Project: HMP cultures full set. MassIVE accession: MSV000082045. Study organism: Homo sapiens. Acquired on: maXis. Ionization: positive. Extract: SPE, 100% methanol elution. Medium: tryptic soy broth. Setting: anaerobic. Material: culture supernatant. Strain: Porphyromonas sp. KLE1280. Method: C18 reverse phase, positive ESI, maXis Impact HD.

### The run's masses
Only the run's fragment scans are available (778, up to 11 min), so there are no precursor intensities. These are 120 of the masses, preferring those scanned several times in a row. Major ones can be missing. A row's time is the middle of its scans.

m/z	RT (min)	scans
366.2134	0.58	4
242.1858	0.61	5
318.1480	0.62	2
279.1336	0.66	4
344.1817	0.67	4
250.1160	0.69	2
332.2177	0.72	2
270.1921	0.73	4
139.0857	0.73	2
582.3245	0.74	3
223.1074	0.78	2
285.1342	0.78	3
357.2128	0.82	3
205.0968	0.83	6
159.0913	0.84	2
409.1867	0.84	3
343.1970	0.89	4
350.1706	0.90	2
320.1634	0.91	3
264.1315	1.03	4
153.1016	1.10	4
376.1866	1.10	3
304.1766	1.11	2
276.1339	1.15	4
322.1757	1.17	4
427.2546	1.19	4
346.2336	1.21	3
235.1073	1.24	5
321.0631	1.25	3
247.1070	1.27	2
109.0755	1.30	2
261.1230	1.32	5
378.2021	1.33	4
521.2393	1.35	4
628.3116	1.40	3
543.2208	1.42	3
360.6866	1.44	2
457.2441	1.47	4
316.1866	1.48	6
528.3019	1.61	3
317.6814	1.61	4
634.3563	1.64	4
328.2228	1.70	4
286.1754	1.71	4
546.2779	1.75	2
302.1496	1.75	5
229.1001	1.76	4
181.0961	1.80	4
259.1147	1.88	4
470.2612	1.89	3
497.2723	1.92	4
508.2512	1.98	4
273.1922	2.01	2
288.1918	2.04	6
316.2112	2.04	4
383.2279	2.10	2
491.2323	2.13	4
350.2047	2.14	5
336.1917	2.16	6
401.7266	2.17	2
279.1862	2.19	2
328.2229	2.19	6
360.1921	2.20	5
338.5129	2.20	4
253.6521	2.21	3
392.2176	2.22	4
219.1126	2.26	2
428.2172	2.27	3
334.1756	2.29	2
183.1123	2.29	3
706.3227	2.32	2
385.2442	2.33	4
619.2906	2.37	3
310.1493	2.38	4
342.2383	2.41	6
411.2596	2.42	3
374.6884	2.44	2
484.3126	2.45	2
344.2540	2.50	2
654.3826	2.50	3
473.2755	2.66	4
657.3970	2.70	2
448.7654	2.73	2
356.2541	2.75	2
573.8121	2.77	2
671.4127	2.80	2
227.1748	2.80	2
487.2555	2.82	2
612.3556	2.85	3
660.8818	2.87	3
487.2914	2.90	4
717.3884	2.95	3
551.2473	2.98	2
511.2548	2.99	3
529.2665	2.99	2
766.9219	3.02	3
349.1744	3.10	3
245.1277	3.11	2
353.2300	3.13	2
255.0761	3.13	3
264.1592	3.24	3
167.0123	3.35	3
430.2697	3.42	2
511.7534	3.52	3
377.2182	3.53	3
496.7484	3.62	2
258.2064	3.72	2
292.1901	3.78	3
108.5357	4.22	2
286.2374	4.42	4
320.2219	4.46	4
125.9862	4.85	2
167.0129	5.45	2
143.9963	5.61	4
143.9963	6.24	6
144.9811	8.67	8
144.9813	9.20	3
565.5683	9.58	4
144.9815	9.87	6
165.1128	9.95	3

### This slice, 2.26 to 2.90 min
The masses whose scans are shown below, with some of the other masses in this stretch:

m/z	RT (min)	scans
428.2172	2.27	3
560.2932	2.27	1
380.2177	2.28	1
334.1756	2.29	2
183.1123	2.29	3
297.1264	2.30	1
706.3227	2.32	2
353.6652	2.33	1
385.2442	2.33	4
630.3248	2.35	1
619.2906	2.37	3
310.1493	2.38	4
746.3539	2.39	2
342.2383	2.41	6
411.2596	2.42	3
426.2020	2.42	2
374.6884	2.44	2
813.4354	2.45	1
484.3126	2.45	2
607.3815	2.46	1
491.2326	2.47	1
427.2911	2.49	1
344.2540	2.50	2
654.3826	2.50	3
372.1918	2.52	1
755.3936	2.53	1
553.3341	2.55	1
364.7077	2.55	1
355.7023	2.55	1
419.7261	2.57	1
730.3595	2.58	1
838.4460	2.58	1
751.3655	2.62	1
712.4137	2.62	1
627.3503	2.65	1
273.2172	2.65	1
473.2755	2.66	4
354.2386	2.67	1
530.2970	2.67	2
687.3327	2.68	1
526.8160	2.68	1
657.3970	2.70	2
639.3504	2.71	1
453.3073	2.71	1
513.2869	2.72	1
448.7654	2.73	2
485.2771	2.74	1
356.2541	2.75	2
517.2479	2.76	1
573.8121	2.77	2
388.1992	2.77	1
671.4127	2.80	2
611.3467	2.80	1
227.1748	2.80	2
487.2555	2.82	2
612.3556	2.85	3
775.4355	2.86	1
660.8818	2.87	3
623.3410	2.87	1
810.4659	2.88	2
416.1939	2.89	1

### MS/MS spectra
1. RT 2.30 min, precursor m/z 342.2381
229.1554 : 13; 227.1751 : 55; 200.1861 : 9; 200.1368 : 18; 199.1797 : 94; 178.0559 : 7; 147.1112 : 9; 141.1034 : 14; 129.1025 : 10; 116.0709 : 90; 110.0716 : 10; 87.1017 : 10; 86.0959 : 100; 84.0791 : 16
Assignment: Tentatively Ile-Ile-Pro, CCC(C)C(N)C(=O)NC(C(=O)N1CCCC1C(=O)O)C(C)CC or a related isomer (C17H31N3O4, [M+H]+).
Structure candidates for C17H31N3O4 [M+H]+, most likely first:
Ile-Ile-Pro, CCC(C)C(N)C(=O)NC(C(=O)N1CCCC1C(=O)O)C(C)CC 6%
Ile-Leu-Pro, CCC(C)C(N)C(=O)NC(CC(C)C)C(=O)N1CCCC1C(=O)O 4%
not listed 90%
Fragment ions:
86.0959: C5H12N+
110.0716: C5H8N3+
116.0709: C5H10NO2+
129.1025: C6H13N2O+
147.1112: C6H15N2O2+
199.1797: C11H23N2O+
227.1751: C12H23N2O2+
229.1554: C11H21N2O3+

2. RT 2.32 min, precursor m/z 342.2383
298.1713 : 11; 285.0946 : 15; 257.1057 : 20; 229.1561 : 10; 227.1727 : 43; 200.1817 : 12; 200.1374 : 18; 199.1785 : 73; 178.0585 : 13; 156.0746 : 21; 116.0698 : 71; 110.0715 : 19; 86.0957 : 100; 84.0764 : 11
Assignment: Likely formula C17H31N3O4 ([M+H]+, ion C17H32N3O4+).
Structure candidates for C17H31N3O4 [M+H]+, most likely first:
Ile-Ile-Pro, CCC(C)C(N)C(=O)NC(C(=O)N1CCCC1C(=O)O)C(C)CC 6%
Ile-Leu-Pro, CCC(C)C(N)C(=O)NC(CC(C)C)C(=O)N1CCCC1C(=O)O 4%
not listed 90%
Fragment ions:
86.0957: C5H12N+
110.0715: C5H8N3+
116.0698: C5H10NO2+
199.1785: C11H23N2O+
200.1374: C9H18N3O2+
229.1561: C14H19N3+•

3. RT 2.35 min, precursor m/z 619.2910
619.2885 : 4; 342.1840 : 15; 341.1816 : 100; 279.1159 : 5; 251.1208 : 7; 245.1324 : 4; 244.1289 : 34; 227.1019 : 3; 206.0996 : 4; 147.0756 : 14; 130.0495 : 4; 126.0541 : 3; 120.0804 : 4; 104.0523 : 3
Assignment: Likely formula C29H42N6O7S ([M+H]+, ion C29H43N6O7S+). Likely class: Polypeptides.
Structure candidates for C29H42N6O7S [M+H]+, most likely first:
CSCCC(N)C(=O)NC(Cc1ccccc1)C(=O)N1CCCC1C(=O)N1CCCC1C(=O)NC(CCC(N)=O)C(=O)O (in silico) 22%
not listed 78%
Fragment ions:
147.0756: C5H11N2O3+
206.0996: C12H16NS+
244.1289: C10H18N3O4+
251.1208: C13H19N2OS+
341.1816: C15H25N4O5+
619.2885: C29H43N6O7S+ (precursor)

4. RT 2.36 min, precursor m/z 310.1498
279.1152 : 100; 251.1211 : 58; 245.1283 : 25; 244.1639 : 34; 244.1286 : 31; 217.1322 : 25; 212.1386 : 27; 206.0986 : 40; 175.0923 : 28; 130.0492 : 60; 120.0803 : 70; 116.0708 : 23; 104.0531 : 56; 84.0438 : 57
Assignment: Fragments with one fitting formula: 130.0492 C5H8NO3+, 116.0708 C5H10NO2+, 84.0438 C4H6NO+.

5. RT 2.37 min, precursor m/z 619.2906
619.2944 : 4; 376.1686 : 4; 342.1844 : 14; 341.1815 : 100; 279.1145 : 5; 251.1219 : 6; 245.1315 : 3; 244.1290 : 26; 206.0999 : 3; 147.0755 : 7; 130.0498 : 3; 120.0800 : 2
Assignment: Likely formula C29H42N6O7S ([M+H]+, ion C29H43N6O7S+). Likely class: Polypeptides.
Structure candidates for C29H42N6O7S [M+H]+, most likely first:
CSCCC(N)C(=O)NC(Cc1ccccc1)C(=O)N1CCCC1C(=O)N1CCCC1C(=O)NC(CCC(N)=O)C(=O)O (in silico) 22%
not listed 78%
Fragment ions:
147.0755: C5H11N2O3+
244.1290: C10H18N3O4+
341.1815: C15H25N4O5+
619.2944: C29H43N6O7S+ (precursor)

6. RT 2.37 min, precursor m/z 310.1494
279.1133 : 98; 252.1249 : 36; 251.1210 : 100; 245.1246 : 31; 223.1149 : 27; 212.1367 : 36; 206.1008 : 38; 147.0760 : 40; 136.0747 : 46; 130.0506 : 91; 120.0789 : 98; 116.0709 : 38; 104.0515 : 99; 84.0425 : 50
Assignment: Fragments with one fitting formula: 116.0709 C5H10NO2+.

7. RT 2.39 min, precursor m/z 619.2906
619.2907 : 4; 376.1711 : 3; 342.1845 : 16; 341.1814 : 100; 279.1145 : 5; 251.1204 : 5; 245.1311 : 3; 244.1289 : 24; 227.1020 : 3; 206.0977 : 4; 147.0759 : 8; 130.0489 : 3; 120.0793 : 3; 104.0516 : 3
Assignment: Likely formula C29H42N6O7S ([M+H]+, ion C29H43N6O7S+). Likely class: Polypeptides.
Structure candidates for C29H42N6O7S [M+H]+, most likely first:
CSCCC(N)C(=O)NC(Cc1ccccc1)C(=O)N1CCCC1C(=O)N1CCCC1C(=O)NC(CCC(N)=O)C(=O)O (in silico) 22%
not listed 78%
Fragment ions:
147.0759: C5H11N2O3+
206.0977: C12H16NS+
244.1289: C10H18N3O4+
251.1204: C13H19N2OS+
341.1814: C15H25N4O5+
619.2907: C29H43N6O7S+ (precursor)

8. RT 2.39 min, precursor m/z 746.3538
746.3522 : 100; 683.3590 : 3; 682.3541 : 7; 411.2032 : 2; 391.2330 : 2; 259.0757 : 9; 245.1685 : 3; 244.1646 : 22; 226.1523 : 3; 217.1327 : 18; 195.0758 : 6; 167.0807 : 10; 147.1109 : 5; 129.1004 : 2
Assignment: Likely formula C35H51N7O9S ([M+H]+, ion C35H52N7O9S+). Likely class: Polypeptides.
Fragment ions:
167.0807: C8H11N2O2+
195.0758: C9H11N2O3+
217.1327: C13H17N2O+
226.1523: C9H18N6O+•
244.1646: C11H22N3O3+
746.3522: C35H52N7O9S+ (precursor)

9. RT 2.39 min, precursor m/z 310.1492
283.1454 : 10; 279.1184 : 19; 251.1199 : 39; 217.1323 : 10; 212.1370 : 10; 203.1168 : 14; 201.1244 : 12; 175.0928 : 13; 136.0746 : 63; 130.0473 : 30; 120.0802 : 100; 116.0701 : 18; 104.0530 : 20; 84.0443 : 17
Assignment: Fragments with one fitting formula: 116.0701 C5H10NO2+, 84.0443 C4H6NO+.

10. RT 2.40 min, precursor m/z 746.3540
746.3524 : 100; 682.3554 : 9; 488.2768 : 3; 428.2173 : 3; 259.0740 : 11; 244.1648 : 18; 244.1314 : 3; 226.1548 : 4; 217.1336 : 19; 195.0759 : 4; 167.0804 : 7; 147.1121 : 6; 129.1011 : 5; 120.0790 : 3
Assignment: Likely formula C35H51N7O9S ([M+H]+, ion C35H52N7O9S+). Likely class: Polypeptides.
Fragment ions:
129.1011: C6H13N2O+
147.1121: C6H15N2O2+
167.0804: C8H11N2O2+
195.0759: C9H11N2O3+
217.1336: C13H17N2O+
226.1548: C11H20N3O2+
244.1648: C11H22N3O3+
746.3524: C35H52N7O9S+ (precursor)

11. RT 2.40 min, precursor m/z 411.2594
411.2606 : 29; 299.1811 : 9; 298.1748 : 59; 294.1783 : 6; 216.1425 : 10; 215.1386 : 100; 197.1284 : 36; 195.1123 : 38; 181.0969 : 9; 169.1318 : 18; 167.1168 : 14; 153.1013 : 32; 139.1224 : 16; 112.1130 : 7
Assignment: Likely formula C20H34N4O5 ([M+H]+, ion C20H35N4O5+).
Fragment ions:
112.1130: C7H14N+
139.1224: C8H15N2+
153.1013: C8H13N2O+
167.1168: C9H15N2O+
169.1318: C9H17N2O+
181.0969: C9H13N2O2+
195.1123: C10H15N2O2+
197.1284: C10H17N2O2+
215.1386: C10H19N2O3+
294.1783: C15H24N3O3+
298.1748: C14H24N3O4+
411.2606: C20H35N4O5+ (precursor)

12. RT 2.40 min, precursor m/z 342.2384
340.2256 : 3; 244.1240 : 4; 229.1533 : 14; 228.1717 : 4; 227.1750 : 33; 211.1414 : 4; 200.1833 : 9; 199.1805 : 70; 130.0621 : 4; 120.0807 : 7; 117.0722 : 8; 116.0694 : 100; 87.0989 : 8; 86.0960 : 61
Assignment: Tentatively Ile-Ile-Pro, CCC(C)C(N)C(=O)NC(C(=O)N1CCCC1C(=O)O)C(C)CC or a related isomer (C17H31N3O4, [M+H]+). Likely class: Carboxylic acids and derivatives.
Structure candidates for C17H31N3O4 [M+H]+, most likely first:
Ile-Ile-Pro, CCC(C)C(N)C(=O)NC(C(=O)N1CCCC1C(=O)O)C(C)CC 24%
Ile-Leu-Pro, CCC(C)C(N)C(=O)NC(CC(C)C)C(=O)N1CCCC1C(=O)O 8%
Leu-Ile-Pro, CCC(C)C(NC(=O)C(N)CC(C)C)C(=O)N1CCCC1C(=O)O 5%
Leu-Leu-Pro, CC(C)CC(N)C(=O)NC(CC(C)C)C(=O)N1CCCC1C(=O)O 5%
not listed 58%
Fragment ions:
86.0960: C5H12N+
116.0694: C5H10NO2+
199.1805: C11H23N2O+
227.1750: C12H23N2O2+
229.1533: C11H21N2O3+

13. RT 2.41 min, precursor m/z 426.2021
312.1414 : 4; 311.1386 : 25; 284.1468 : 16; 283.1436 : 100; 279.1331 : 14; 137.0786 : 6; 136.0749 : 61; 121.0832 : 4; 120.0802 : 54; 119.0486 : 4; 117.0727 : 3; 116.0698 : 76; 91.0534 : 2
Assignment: [M+H]+ of C23H27N3O5; probably Phe-Tyr-Pro, NC(Cc1ccccc1)C(=O)NC(Cc1ccc(O)cc1)C(=O)N1CCCC1C(=O)O or a near isomer. Likely class: Carboxylic acids and derivatives.
Fragment ions:
116.0698: C5H10NO2+
136.0749: C8H10NO+
279.1331: C14H19N2O4+
283.1436: C17H19N2O2+
311.1386: C18H19N2O3+

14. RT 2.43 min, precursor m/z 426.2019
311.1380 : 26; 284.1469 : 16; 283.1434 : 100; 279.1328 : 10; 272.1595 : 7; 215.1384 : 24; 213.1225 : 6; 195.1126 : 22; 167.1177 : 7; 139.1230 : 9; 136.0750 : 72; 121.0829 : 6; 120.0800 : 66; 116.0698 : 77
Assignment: [M+H]+ of C23H27N3O5; probably Phe-Tyr-Pro, NC(Cc1ccccc1)C(=O)NC(Cc1ccc(O)cc1)C(=O)N1CCCC1C(=O)O or a near isomer. Likely class: Carboxylic acids and derivatives.
Fragment ions:
116.0698: C5H10NO2+
136.0750: C8H10NO+
139.1230: C8H15N2+
167.1177: C9H15N2O+
195.1126: C10H15N2O2+
213.1225: C10H17N2O3+
215.1384: C10H19N2O3+
272.1595: C12H22N3O4+
279.1328: C14H19N2O4+
283.1434: C17H19N2O2+
311.1380: C18H19N2O3+

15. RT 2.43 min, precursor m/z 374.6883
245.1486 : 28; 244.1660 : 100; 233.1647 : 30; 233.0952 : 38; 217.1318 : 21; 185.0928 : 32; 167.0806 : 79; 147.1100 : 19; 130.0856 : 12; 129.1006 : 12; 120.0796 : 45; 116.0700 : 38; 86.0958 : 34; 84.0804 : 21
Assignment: Fragments with one fitting formula: 116.0700 C5H10NO2+, 86.0958 C5H12N+, 84.0804 C5H10N+.

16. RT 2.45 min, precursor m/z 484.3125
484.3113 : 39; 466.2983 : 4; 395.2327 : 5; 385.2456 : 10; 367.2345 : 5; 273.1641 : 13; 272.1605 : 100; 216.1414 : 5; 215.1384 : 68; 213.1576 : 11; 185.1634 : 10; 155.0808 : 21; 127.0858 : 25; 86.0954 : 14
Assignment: Likely formula C23H41N5O6 ([M+H]+, ion C23H42N5O6+). Likely class: Polypeptides.
Structure candidates for C23H41N5O6 [M+H]+, most likely first:
CC(C)CC(NC(=O)C(N)C(C)C)C(=O)NCC(=O)N1CCCC1C(=O)NC(C(=O)O)C(C)C 47%
CCC(C)C(NC(=O)C(N)C(C)C)C(=O)NCC(=O)N1CCCC1C(=O)NC(C(=O)O)C(C)C (in silico) 4%
CCC(C)C(N)C(=O)NC(C(=O)NCC(=O)N1CCCC1C(=O)NC(C(=O)O)C(C)C)C(C)C (in silico) 4%
not listed 45%
Fragment ions:
86.0954: C5H12N+
127.0858: C6H11N2O+
155.0808: C7H11N2O2+
185.1634: C10H21N2O+
215.1384: C10H19N2O3+
272.1605: C12H22N3O4+
367.2345: C18H31N4O4+
484.3113: C23H42N5O6+ (precursor)

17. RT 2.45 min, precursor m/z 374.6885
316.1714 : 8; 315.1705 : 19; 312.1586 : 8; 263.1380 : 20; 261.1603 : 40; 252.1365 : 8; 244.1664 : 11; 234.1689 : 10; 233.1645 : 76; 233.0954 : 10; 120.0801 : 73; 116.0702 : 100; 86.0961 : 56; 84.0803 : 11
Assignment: Fragments with one fitting formula: 116.0702 C5H10NO2+, 86.0961 C5H12N+, 84.0803 C5H10N+.

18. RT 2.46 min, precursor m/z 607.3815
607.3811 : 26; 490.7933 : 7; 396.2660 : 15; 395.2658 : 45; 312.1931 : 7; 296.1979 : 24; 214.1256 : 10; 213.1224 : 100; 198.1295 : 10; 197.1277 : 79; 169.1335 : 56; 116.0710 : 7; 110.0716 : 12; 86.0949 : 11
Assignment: Tentatively CC(C)C(NC(=O)C1CCCN1)C(=O)NC(C(=O)NC(C(=O)N1CCCC1C(=O)N1CCCC1C(=O)O)C(C)C)C(C)C or a related isomer (C30H50N6O7, [M+H]+). Likely class: Polypeptides.
Fragment ions:
110.0716: C5H8N3+
116.0710: C5H10NO2+
169.1335: C9H17N2O+
197.1277: C10H17N2O2+
213.1224: C10H17N2O3+
607.3811: C30H51N6O7+ (precursor)

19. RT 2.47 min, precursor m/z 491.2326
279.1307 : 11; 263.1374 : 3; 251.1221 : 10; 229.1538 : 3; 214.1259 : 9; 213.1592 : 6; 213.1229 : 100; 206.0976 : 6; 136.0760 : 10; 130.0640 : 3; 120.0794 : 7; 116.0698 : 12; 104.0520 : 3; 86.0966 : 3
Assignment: Likely formula C24H34N4O5S ([M+H]+, ion C24H35N4O5S+). Likely class: Polypeptides.
Structure candidates for C24H34N4O5S [M+H]+, most likely first:
CSCCC(N)C(=O)NC(Cc1ccccc1)C(=O)N1CCCC1C(=O)N1CCCC1C(=O)O (in silico) 20%
not listed 80%
Fragment ions:
116.0698: C5H10NO2+
136.0760: C8H10NO+
206.0976: C12H16NS+
213.1229: C10H17N2O3+
213.1592: C11H21N2O2+
251.1221: C13H19N2OS+

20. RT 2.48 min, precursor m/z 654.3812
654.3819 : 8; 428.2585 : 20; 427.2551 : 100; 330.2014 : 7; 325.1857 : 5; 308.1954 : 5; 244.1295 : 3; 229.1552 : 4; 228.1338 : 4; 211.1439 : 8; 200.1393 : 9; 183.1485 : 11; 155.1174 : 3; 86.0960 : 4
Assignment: Tentatively CCC(C)C(NC(=O)C(N)CC(N)=O)C(=O)N1CCCC1C(=O)N1CCCC1C(=O)NC(CC(C)C)C(=O)NC(C(=O)O)C(C)O or a related isomer (C30H51N7O9, [M+H]+). Likely class: Polypeptides.
Structure candidates for C30H51N7O9 [M+H]+, most likely first:
CCC(C)C(NC(=O)C(N)CC(N)=O)C(=O)N1CCCC1C(=O)N1CCCC1C(=O)NC(CC(C)C)C(=O)NC(C(=O)O)C(C)O 37%
CC(C)CC(NC(=O)C1CCCN1C(=O)C1CCCN1C(=O)C(CC(C)C)NC(=O)C(N)CC(N)=O)C(=O)NC(C(=O)O)C(C)O 6%
not listed 57%
Fragment ions:
86.0960: C5H12N+
183.1485: C10H19N2O+
200.1393: C9H18N3O2+
211.1439: C11H19N2O2+
308.1954: C16H26N3O3+

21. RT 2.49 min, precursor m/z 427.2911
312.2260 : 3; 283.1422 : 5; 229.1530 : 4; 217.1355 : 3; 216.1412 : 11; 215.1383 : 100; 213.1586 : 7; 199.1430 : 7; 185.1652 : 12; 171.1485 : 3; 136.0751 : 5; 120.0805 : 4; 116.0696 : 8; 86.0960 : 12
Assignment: Likely formula C21H38N4O5 ([M+H]+, ion C21H39N4O5+). Likely class: Polypeptides.
Structure candidates for C21H38N4O5 [M+H]+, most likely first:
CC(C)CC(NC(=O)C(N)C(C)C)C(=O)N1CCCC1C(=O)NC(C(=O)O)C(C)C 10%
CCC(C)C(NC(=O)C(N)C(C)C)C(=O)N1CCCC1C(=O)NC(C(=O)O)C(C)C (in silico) 5%
not listed 85%
Fragment ions:
86.0960: C5H12N+
116.0696: C5H10NO2+
136.0751: C8H10NO+
185.1652: C10H21N2O+
199.1430: C10H19N2O2+
213.1586: C11H21N2O2+
215.1383: C10H19N2O3+
229.1530: C11H21N2O3+

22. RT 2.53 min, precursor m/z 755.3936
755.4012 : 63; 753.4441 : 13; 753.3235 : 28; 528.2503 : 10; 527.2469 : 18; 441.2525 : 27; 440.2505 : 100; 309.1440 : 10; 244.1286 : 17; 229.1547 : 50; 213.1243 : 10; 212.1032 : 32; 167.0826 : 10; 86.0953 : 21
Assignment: Fragments with one fitting formula: 86.0953 C5H12N+.

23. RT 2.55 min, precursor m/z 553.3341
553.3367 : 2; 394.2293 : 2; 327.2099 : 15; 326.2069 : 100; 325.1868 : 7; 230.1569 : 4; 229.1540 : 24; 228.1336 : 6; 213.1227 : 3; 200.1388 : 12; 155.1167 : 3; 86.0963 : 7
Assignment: Tentatively CCC(C)C(NC(=O)C(N)CC(N)=O)C(=O)N1CCCC1C(=O)N1CCCC1C(=O)NC(CC(C)C)C(=O)O or a related isomer (C26H44N6O7, [M+H]+). Likely class: Polypeptides.
Fragment ions:
86.0963: C5H12N+
200.1388: C9H18N3O2+
228.1336: C10H18N3O3+
229.1540: C11H21N2O3+
325.1868: C15H25N4O4+
326.2069: C16H28N3O4+
553.3367: C26H45N6O7+ (precursor)

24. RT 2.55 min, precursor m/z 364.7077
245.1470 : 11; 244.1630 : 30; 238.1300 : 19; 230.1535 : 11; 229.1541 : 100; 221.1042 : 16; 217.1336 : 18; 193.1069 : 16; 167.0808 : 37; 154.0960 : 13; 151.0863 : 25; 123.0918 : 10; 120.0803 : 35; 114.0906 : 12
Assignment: Fragments with one fitting formula: 123.0918 C7H11N2+.

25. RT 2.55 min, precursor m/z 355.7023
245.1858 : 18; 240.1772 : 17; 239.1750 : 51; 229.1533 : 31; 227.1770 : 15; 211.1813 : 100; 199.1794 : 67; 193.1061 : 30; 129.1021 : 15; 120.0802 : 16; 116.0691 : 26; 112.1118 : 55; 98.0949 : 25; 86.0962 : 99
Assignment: Fragments with one fitting formula: 116.0691 C5H10NO2+, 112.1118 C7H14N+, 98.0949 C6H12N+, 86.0962 C5H12N+.

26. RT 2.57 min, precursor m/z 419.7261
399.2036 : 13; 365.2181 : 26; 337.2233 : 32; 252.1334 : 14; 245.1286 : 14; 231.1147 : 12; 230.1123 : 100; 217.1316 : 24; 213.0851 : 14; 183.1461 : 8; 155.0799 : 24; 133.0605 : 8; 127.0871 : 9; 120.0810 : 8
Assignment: Fragments with one fitting formula: 127.0871 C6H11N2O+.

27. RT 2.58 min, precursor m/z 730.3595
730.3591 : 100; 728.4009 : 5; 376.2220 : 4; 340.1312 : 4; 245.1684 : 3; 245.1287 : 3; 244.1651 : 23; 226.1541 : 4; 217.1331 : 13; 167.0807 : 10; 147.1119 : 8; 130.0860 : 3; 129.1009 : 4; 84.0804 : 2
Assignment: Likely formula C35H51N7O8S ([M+H]+, ion C35H52N7O8S+).
Structure candidates, most likely first:
CSCCC(NC(=O)C(N)CCC(=O)O)C(=O)N1CCCC1C(=O)NC(Cc1ccccc1)C(=O)N1CCCC1C(=O)NC(CCCCN)C(=O)O as [M+H-H2O]+ 12%
CSCCC(NC(=O)C1CCC(=O)N1)C(=O)N1CCCC1C(=O)NC(Cc1ccccc1)C(=O)N1CCCC1C(=O)NC(CCCCN)C(=O)O as [M+H]+ (in silico) 10%
not listed 78%
Fragment ions:
84.0804: C5H10N+
129.1009: C6H13N2O+
130.0860: C6H12NO2+
147.1119: C6H15N2O2+
167.0807: C8H11N2O2+
217.1331: C13H17N2O+
226.1541: C11H20N3O2+
244.1651: C11H22N3O3+
245.1287: C14H17N2O2+
730.3591: C35H52N7O8S+ (precursor)

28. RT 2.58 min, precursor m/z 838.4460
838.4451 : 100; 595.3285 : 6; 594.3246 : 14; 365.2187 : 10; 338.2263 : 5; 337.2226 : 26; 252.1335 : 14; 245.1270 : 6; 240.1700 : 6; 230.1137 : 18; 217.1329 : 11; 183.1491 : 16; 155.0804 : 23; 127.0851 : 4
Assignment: Likely formula C41H59N9O10 ([M+H]+, ion C41H60N9O10+). Likely class: Peptidomimetics.
Structure candidates for C41H59N9O10 [M+H]+, most likely first:
CCC(C)C(NC(=O)C1CCCN1C(=O)CNC(=O)C1CCCN1C(=O)C(Cc1ccccc1)NC(=O)C1CCCN1)C(=O)N1CCCC1C(=O)NC(CC(N)=O)C(=O)O 43%
CC(C)CC(NC(=O)C1CCCN1C(=O)CNC(=O)C1CCCN1C(=O)C(Cc1ccccc1)NC(=O)C1CCCN1)C(=O)N1CCCC1C(=O)NC(CC(N)=O)C(=O)O (in silico) 3%
not listed 54%
Fragment ions:
155.0804: C7H11N2O2+
183.1491: C10H19N2O+
217.1329: C13H17N2O+
240.1700: C12H22N3O2+
245.1270: C14H17N2O2+
252.1335: C12H18N3O3+
838.4451: C41H60N9O10+ (precursor)

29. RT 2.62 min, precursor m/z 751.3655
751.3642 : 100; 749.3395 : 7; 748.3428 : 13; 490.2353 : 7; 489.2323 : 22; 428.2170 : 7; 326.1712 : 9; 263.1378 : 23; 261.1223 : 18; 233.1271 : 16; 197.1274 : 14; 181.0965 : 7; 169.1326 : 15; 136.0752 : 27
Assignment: [M+H]+ of C38H50N6O10; probably CC(C)C(NC(=O)C1CCCN1C(=O)C(N)Cc1ccc(O)cc1)C(=O)NC(CCC(=O)O)C(=O)N1CCCC1C(=O)NC(Cc1ccccc1)C(=O)O or a near isomer. Likely class: Carboxylic acids and derivatives.
Fragment ions:
136.0752: C8H10NO+
169.1326: C9H17N2O+
181.0965: C9H13N2O2+
197.1274: C10H17N2O2+
233.1271: C13H17N2O2+
261.1223: C14H17N2O3+
263.1378: C14H19N2O3+
326.1712: C15H24N3O5+
428.2170: C23H30N3O5+
751.3642: C38H51N6O10+ (precursor)

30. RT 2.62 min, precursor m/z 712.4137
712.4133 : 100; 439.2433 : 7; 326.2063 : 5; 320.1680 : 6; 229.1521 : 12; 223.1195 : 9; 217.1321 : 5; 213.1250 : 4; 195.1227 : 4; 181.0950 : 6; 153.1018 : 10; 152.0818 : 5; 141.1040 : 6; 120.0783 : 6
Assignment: No annotation.

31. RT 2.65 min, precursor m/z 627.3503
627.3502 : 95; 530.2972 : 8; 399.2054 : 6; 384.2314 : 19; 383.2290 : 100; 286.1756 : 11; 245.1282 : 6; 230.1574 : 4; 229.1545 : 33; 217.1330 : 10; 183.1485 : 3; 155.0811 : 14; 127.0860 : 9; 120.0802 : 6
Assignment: [M+H]+ of C32H46N6O7; probably Isoleucine, L-prolyl-phenylalanyl-prolylglycyl-prolyl-, CCC(C)C(NC(=O)C1CCCN1C(=O)CNC(=O)C1CCCN1C(=O)C(Cc1ccccc1)NC(=O)C1CCCN1)C(=O)O or a near isomer. Likely class: Polypeptides.
Fragment ions:
127.0860: C6H11N2O+
155.0811: C7H11N2O2+
217.1330: C13H17N2O+
229.1545: C11H21N2O3+
245.1282: C14H17N2O2+
286.1756: C13H24N3O4+
530.2972: C27H40N5O6+
627.3502: C32H47N6O7+ (precursor)

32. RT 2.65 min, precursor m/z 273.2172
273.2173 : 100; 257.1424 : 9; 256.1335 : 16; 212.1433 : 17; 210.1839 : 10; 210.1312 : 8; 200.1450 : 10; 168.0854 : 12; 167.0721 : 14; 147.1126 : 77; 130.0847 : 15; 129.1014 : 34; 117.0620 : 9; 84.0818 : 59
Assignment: Likely formula C14H28N2O3 ([M+H]+, ion C14H29N2O3+).

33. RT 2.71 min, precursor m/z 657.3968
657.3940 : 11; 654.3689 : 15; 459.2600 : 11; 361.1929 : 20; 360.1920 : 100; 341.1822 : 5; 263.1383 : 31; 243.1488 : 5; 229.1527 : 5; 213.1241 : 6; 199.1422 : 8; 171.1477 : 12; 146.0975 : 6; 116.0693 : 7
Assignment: Tentatively CC(C)C(N)C(=O)NC(C(=O)NC(C(=O)N1CCCC1C(=O)N1CCCC1C(=O)NC(Cc1ccccc1)C(=O)O)C(C)C)C(C)C or a related isomer (C34H52N6O7, [M+H]+). Likely class: Polypeptides.
Fragment ions:
116.0693: C5H10NO2+
171.1477: C9H19N2O+
213.1241: C10H17N2O3+
243.1488: C15H19N2O+
263.1383: C14H19N2O3+
341.1822: C15H25N4O5+
459.2600: C24H35N4O5+
657.3940: C34H53N6O7+ (precursor)

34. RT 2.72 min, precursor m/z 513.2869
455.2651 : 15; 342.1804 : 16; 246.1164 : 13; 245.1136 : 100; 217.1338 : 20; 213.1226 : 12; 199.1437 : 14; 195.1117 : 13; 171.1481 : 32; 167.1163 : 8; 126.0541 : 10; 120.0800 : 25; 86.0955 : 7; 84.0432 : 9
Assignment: Fragments with one fitting formula: 86.0955 C5H12N+.

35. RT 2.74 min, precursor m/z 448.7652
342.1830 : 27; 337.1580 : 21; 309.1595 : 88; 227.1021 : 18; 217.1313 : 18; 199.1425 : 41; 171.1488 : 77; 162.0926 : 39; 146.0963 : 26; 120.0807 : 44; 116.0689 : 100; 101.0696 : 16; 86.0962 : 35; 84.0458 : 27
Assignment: Fragments with one fitting formula: 146.0963 C10H12N+, 101.0696 C4H9N2O+, 86.0962 C5H12N+.

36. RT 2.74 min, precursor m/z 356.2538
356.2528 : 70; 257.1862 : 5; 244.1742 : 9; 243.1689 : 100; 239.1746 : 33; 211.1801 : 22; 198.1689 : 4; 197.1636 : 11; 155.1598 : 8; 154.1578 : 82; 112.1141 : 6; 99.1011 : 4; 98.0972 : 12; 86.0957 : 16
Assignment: Likely formula C18H33N3O4 ([M+H]+, ion C18H34N3O4+). Likely class: Carboxylic acids and derivatives.
Fragment ions:
86.0957: C5H12N+
98.0972: C6H12N+
154.1578: C10H20N+
197.1636: C11H21N2O+
211.1801: C12H23N2O+
239.1746: C13H23N2O2+
243.1689: C12H23N2O3+
257.1862: C13H25N2O3+
356.2528: C18H34N3O4+ (precursor)

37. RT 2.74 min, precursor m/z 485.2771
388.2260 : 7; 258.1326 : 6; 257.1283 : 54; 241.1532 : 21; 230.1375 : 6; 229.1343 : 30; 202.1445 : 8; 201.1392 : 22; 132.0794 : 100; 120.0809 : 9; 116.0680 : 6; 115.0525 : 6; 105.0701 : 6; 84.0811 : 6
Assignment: Likely formula C26H36N4O5 ([M+H]+, ion C26H37N4O5+). Likely class: Carboxylic acids and derivatives.
Fragment ions:
84.0811: C5H10N+
105.0701: C8H9+
132.0794: C9H10N+
201.1392: C13H17N2+
229.1343: C14H17N2O+
241.1532: C12H21N2O3+
257.1283: C15H17N2O2+

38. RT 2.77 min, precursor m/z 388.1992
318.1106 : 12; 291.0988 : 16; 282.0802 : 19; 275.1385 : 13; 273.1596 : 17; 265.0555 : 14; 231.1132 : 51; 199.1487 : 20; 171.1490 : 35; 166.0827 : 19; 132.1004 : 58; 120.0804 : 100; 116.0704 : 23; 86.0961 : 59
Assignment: Fragments with one fitting formula: 116.0704 C5H10NO2+, 86.0961 C5H12N+.

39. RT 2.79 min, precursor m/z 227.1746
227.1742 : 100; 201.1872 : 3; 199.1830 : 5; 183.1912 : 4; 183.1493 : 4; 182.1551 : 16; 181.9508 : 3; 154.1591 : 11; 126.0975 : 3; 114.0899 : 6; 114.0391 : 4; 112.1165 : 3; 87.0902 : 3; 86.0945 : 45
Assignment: Ion formula C12H23N2O2+; adduct and structure open. This scan alone may not settle the call.

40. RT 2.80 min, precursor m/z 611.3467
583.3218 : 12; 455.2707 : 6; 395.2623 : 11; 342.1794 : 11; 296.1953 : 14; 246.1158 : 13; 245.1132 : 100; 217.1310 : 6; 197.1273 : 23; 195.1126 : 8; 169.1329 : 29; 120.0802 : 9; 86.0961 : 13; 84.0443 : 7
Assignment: Fragments with one fitting formula: 86.0961 C5H12N+, 84.0443 C4H6NO+.

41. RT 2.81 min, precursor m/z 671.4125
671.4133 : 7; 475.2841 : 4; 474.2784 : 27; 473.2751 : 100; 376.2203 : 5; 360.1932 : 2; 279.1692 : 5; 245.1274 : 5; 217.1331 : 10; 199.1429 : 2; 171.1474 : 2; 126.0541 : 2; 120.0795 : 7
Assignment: Tentatively CC(C)CC(NC(=O)C(Cc1ccccc1)NC(=O)C1CCCN1C(=O)C1CCCN1C(=O)C(NC(=O)C(N)C(C)C)C(C)C)C(=O)O or a related isomer (C35H54N6O7, [M+H]+). Likely class: Polypeptides.
Fragment ions:
217.1331: C13H17N2O+
245.1274: C14H17N2O2+
279.1692: C15H23N2O3+
473.2751: C25H37N4O5+
671.4133: C35H55N6O7+ (precursor)

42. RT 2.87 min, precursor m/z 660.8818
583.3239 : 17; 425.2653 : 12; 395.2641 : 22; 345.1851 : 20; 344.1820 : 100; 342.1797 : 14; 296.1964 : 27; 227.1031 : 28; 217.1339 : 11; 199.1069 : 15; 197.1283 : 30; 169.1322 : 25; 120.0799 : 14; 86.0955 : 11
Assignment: Fragments with one fitting formula: 86.0955 C5H12N+.

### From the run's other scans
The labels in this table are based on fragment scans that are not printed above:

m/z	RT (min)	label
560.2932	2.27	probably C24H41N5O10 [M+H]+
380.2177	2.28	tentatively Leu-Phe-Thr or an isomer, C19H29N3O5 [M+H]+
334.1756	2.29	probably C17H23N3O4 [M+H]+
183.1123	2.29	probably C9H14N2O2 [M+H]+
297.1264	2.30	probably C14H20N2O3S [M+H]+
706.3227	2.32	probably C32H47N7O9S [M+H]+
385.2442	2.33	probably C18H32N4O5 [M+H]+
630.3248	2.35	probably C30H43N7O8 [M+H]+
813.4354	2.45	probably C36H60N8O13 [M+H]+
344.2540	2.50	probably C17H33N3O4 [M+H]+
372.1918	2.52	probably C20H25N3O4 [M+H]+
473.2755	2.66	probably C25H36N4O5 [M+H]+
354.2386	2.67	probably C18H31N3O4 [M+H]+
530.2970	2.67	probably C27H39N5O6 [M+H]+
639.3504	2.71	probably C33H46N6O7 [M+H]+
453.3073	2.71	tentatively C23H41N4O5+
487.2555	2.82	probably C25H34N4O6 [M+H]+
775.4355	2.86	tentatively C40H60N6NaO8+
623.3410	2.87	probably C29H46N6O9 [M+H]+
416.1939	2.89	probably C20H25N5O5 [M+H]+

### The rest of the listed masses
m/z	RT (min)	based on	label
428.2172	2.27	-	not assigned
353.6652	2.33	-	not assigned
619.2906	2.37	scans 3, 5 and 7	probably C29H42N6O7S [M+H]+
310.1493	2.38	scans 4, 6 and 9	not assigned
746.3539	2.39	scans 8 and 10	probably C35H51N7O9S [M+H]+
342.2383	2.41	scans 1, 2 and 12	tentatively Ile-Ile-Pro or an isomer, C17H31N3O4 [M+H]+
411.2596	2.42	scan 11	probably C20H34N4O5 [M+H]+
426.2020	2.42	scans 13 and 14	likely Phe-Tyr-Pro or an isomer, C23H27N3O5 [M+H]+
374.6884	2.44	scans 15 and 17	not assigned
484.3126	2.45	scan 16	probably C23H41N5O6 [M+H]+
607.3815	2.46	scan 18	tentatively CC(C)C(NC(=O)C1CCCN1)C(=O)NC(C(=O)NC(C(=O)N1CCCC1C(=O)N1CCCC1C(=O)O)C(C)C)C(C)C or an isomer, C30H50N6O7 [M+H]+
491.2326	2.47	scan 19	probably C24H34N4O5S [M+H]+
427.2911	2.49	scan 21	probably C21H38N4O5 [M+H]+
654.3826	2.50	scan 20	tentatively CCC(C)C(NC(=O)C(N)CC(N)=O)C(=O)N1CCCC1C(=O)N1CCCC1C(=O)NC(CC(C)C)C(=O)NC(C(=O)O)C(C)O or an isomer, C30H51N7O9 [M+H]+
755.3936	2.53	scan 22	not assigned
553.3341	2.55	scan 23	tentatively CCC(C)C(NC(=O)C(N)CC(N)=O)C(=O)N1CCCC1C(=O)N1CCCC1C(=O)NC(CC(C)C)C(=O)O or an isomer, C26H44N6O7 [M+H]+
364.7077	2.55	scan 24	not assigned
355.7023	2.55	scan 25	not assigned
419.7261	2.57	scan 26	not assigned
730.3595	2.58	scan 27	probably C35H51N7O8S [M+H]+
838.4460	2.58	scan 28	probably C41H59N9O10 [M+H]+
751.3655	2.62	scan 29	likely CC(C)C(NC(=O)C1CCCN1C(=O)C(N)Cc1ccc(O)cc1)C(=O)NC(CCC(=O)O)C(=O)N1CCCC1C(=O)NC(Cc1ccccc1)C(=O)O or an isomer, C38H50N6O10 [M+H]+
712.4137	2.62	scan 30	not assigned
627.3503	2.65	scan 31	likely Isoleucine, L-prolyl-phenylalanyl-prolylglycyl-prolyl- or an isomer, C32H46N6O7 [M+H]+
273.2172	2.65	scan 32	probably C14H28N2O3 [M+H]+
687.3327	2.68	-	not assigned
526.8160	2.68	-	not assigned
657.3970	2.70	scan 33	tentatively CC(C)C(N)C(=O)NC(C(=O)NC(C(=O)N1CCCC1C(=O)N1CCCC1C(=O)NC(Cc1ccccc1)C(=O)O)C(C)C)C(C)C or an isomer, C34H52N6O7 [M+H]+
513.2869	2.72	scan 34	not assigned
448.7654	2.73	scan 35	not assigned
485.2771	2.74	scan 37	probably C26H36N4O5 [M+H]+
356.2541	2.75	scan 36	probably C18H33N3O4 [M+H]+
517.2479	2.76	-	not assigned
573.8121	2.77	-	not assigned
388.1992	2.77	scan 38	not assigned
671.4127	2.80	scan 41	tentatively CC(C)CC(NC(=O)C(Cc1ccccc1)NC(=O)C1CCCN1C(=O)C1CCCN1C(=O)C(NC(=O)C(N)C(C)C)C(C)C)C(=O)O or an isomer, C35H54N6O7 [M+H]+
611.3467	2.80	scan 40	not assigned
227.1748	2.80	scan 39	probably C12H23N2O2+
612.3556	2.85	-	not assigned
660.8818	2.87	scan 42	not assigned
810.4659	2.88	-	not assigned